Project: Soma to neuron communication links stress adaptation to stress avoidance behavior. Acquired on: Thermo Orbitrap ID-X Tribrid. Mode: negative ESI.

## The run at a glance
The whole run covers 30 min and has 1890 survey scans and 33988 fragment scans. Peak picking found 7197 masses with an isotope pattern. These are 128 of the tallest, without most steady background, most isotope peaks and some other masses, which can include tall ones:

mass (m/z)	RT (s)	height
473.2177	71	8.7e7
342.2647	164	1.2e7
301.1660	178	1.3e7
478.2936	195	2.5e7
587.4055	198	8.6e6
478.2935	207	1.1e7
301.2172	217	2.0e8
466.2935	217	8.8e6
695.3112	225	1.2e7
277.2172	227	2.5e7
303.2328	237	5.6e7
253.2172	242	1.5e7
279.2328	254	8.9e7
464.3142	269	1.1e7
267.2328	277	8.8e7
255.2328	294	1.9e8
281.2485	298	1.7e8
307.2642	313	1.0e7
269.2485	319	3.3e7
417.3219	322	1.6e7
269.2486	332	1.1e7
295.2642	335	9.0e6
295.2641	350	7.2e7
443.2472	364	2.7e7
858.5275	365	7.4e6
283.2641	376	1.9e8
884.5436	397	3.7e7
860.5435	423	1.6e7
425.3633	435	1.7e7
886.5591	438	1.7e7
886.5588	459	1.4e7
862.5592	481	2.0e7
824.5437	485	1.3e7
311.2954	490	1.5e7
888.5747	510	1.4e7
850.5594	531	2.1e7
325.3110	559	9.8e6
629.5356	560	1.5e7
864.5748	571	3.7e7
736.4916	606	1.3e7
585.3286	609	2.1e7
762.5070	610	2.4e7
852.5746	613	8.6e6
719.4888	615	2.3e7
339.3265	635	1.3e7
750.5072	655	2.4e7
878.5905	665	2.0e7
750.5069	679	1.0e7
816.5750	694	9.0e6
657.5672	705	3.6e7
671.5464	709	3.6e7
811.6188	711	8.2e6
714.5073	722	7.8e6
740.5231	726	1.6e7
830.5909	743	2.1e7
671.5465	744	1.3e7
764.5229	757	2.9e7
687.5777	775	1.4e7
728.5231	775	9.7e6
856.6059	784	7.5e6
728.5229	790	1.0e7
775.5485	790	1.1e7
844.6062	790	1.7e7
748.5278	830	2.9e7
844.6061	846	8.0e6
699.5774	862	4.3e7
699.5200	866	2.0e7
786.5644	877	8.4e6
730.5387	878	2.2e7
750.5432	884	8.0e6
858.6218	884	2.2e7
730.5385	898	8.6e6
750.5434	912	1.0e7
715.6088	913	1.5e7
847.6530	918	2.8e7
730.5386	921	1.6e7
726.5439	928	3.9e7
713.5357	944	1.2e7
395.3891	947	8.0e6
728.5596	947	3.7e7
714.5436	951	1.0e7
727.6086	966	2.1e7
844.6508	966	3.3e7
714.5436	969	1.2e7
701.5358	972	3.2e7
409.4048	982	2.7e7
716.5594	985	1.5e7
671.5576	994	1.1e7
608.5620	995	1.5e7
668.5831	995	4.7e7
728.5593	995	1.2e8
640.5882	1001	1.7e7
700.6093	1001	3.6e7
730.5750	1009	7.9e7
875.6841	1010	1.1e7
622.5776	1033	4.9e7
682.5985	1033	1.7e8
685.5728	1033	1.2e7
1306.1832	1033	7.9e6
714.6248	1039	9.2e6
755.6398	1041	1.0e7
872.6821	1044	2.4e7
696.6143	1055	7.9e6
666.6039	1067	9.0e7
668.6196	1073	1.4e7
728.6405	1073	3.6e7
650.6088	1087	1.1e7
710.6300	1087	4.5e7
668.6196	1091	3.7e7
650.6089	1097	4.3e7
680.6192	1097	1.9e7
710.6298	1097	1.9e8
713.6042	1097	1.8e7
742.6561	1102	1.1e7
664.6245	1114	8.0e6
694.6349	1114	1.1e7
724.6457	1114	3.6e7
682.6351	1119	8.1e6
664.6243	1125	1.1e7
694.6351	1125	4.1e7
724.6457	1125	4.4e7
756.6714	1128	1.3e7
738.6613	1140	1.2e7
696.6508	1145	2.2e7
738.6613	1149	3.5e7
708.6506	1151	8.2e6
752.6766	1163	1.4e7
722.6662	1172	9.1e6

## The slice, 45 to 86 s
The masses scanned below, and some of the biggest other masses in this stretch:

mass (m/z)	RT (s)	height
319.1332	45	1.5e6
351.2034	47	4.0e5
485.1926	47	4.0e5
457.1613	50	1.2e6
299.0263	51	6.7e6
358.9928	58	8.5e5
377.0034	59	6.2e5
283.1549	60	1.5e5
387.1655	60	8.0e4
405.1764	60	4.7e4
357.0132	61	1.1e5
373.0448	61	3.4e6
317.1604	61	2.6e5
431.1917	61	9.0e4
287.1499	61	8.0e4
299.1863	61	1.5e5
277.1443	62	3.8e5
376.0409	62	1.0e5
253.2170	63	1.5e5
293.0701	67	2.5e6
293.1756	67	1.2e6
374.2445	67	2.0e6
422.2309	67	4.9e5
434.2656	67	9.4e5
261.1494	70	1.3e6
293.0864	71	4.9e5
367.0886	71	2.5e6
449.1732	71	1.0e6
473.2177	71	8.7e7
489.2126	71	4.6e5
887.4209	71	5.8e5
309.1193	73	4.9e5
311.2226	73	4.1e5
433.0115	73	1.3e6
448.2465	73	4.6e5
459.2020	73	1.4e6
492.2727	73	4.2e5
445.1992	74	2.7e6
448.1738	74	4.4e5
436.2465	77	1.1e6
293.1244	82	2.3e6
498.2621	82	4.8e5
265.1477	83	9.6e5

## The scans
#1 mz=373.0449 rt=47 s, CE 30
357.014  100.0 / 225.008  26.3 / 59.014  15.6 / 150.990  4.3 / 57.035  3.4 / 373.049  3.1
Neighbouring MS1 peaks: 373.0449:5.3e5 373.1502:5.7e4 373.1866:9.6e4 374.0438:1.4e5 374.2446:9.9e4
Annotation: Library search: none. Candidate ion formulas, none certain: C15H18ClN2O3S2-, score 0.20.

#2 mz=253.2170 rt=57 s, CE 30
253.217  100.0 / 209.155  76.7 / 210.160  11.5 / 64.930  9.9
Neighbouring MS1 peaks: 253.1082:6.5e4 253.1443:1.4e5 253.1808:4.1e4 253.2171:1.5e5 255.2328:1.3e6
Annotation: Ion formula C16H29O2-; adduct and structure open. Estimated probability 1.00.
Peaks:
- m/z 209.155 C13H21O2- loss of C3H8
- m/z 253.217 C16H29O2- precursor

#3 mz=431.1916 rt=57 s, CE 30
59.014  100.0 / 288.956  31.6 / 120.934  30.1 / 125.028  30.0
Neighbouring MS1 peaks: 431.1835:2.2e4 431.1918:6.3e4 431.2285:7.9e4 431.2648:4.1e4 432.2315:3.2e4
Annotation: Tentative composition C20H31O10-. Estimated probability 0.72. The spectrum may be mixed.
Peaks:
- m/z 59.014 C2H3O2-

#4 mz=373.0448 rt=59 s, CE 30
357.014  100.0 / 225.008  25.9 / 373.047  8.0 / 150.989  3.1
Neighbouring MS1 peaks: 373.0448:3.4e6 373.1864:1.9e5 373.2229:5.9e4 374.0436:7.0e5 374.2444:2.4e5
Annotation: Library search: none. Candidate ion formulas, none certain: C12H13N4O8S-, score 0.14.

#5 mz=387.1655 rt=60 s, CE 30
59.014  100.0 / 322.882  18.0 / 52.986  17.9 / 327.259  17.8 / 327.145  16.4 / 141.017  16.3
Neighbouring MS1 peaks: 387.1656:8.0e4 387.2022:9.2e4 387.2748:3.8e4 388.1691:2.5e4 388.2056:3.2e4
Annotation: Tentative composition C18H27O9-. Estimated probability 0.79. The spectrum may be mixed.
Peaks:
- m/z 59.014 C2H3O2-
- m/z 327.145 C16H23O7- loss of C2H4O2

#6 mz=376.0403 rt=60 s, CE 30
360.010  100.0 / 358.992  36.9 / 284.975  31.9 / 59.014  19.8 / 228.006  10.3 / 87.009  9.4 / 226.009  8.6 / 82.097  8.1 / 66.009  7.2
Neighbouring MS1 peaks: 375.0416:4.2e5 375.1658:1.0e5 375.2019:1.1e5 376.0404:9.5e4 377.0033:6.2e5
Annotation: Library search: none. No formula scored well.

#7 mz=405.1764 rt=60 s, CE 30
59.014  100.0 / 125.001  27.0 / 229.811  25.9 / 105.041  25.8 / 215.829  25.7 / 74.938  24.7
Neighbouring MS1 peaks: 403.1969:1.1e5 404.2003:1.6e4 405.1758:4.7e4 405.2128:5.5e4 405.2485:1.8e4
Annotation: Tentative composition C18H29O10-. A better scan would help confirm this. Some main peaks are unassigned, so the spectrum may be mixed. The spectrum may be mixed.

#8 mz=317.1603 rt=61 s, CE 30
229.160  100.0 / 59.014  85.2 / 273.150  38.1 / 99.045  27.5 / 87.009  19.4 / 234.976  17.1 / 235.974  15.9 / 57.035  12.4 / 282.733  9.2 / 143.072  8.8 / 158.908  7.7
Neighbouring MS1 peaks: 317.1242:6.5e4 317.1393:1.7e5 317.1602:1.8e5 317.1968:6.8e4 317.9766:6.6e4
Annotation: Ion formula C15H25O7-; adduct and structure open. A better scan would help confirm this. Some main peaks are unassigned, so the spectrum may be mixed. The spectrum may be mixed.

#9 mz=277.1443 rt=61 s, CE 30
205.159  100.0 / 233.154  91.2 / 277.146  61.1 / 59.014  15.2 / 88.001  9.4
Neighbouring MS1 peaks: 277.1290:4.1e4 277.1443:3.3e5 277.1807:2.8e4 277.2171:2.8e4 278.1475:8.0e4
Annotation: Likely formula C16H22O4 ([M-H]-, ion C16H21O4-). Estimated probability 0.95.
Peaks:
- m/z 59.014 C2H3O2-
- m/z 205.159 C14H21O- loss of C2O3
- m/z 233.154 C15H21O2- loss of CO2
- m/z 277.146 C16H21O4- precursor
Possible structures for C16H22O4 [M-H]- (probability):
- 0.12 CC1(C)CCCC2(C)C3C(=CCC12)C(=O)OC3OC=O
- 0.03 Octyl hydrogen phthalate, CCCCCCCCOC(=O)c1ccccc1C(=O)O
- 0.03 CC1=C(C(=O)C(=O)O)C(C)(C=O)CC2CC(C)(C)CC12
- 0.82 none of these

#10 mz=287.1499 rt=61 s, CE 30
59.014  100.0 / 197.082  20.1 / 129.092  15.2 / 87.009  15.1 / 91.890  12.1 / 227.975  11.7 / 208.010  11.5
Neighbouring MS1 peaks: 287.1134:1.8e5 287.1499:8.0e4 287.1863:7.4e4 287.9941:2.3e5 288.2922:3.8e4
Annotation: Ion formula C14H23O6-; adduct and structure open. Estimated probability 0.98.
Peaks:
- m/z 59.014 C2H3O2-
- m/z 87.009 C3H3O3-
- m/z 129.092 C7H13O2-
- m/z 197.082 C10H13O4- loss of C4H10O2

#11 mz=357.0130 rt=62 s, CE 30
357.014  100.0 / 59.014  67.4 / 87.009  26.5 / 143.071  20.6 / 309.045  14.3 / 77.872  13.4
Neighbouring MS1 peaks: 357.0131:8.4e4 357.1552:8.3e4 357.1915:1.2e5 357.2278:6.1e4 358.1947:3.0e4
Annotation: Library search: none. Candidate ion formulas, none certain: C10H13O12S-, score 0.25. The spectrum may be mixed.

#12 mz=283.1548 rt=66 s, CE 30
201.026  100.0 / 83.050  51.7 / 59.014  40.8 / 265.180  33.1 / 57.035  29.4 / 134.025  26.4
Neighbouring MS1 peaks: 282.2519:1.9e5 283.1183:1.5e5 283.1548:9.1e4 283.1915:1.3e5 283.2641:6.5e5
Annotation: Tentative composition C15H23O5-. A better scan would help confirm this. The spectrum may be mixed.

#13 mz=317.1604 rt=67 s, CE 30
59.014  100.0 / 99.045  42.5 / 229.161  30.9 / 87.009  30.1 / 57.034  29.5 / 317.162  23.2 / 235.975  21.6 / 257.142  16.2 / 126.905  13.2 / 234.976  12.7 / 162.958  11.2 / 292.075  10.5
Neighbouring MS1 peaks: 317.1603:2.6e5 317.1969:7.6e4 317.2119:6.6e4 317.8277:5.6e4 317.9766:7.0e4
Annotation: Ion formula C15H25O7-; adduct and structure open. A better scan would help confirm this. Estimated probability 0.92.
Peaks:
- m/z 57.034 C3H5O-
- m/z 59.014 C2H3O2-
- m/z 87.009 C3H3O3-
- m/z 99.045 C5H7O2-
- m/z 317.162 C15H25O7- precursor

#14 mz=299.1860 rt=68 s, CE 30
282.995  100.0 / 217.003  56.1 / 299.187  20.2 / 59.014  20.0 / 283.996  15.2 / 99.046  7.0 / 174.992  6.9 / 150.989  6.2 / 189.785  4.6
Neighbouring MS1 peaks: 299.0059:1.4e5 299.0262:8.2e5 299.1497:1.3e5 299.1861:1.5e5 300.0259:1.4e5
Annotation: Tentative composition C16H27O5-. Another ion of the same compound would help confirm this. The spectrum may be mixed.

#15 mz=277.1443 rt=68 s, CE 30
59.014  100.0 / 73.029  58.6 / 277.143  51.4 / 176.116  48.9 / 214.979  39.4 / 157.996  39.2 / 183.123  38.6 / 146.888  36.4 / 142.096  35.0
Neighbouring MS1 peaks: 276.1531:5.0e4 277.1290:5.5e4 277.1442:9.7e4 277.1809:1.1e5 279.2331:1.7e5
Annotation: Ion formula C16H21O4-; adduct and structure open. The spectrum may be mixed.

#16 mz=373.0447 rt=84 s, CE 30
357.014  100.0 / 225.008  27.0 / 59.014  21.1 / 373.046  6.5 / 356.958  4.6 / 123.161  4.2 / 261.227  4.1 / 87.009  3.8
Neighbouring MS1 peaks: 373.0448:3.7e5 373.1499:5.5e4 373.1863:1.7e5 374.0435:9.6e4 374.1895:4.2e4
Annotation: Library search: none. Candidate ion formulas, none certain: C15H18ClN2O3S2-, score 0.14.

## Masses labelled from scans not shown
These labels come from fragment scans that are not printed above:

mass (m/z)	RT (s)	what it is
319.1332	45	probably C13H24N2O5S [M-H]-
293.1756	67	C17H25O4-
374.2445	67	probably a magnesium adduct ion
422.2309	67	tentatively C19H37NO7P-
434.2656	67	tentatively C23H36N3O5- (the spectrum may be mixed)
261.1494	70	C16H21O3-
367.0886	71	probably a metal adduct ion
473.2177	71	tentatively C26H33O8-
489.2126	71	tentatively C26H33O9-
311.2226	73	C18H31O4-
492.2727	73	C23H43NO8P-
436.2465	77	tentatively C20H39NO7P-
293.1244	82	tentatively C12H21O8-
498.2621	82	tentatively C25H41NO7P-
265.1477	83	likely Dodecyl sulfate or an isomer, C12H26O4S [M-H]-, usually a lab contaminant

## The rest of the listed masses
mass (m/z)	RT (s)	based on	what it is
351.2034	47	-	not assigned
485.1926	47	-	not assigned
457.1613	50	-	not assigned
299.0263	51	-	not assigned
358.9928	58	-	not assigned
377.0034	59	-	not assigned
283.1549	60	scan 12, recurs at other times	tentatively C15H23O5- (the spectrum may be mixed) (perhaps background, or a peak's tail)
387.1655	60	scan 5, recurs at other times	tentatively C18H27O9- (the spectrum may be mixed) (perhaps background, or a peak's tail)
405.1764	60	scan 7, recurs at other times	tentatively C18H29O10- (the spectrum may be mixed) (perhaps background, or a peak's tail)
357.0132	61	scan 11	not assigned
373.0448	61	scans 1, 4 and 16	not assigned
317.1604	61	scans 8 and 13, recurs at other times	probably C15H25O7- (the spectrum may be mixed) (perhaps background, or a peak's tail)
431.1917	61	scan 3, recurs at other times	tentatively C20H31O10- (the spectrum may be mixed) (perhaps background, or a peak's tail)
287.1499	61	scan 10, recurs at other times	C14H23O6- (perhaps background, or a peak's tail)
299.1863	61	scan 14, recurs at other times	tentatively C16H27O5- (the spectrum may be mixed) (perhaps background, or a peak's tail)
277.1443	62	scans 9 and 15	probably C16H22O4 [M-H]-
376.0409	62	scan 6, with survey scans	probably an isotope peak of 373.0448
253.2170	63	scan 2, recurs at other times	C16H29O2- (perhaps background, or a peak's tail)
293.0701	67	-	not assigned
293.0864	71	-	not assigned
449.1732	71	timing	probably [M+Cl]- of the molecule that gives 473.2177 (tentatively C24H30O6)
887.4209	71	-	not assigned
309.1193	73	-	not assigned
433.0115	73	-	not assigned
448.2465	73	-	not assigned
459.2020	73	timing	probably [M+HCOO]- of the molecule that gives 473.2177 (tentatively C24H30O6)
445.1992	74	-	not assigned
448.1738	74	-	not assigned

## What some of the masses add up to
- At 71 s, 3 masses probably come from one molecule, C24H30O6: 473.2177 [M+CH3COO]-, 459.2020 [M+HCOO]- and 449.1732 [M+Cl]-.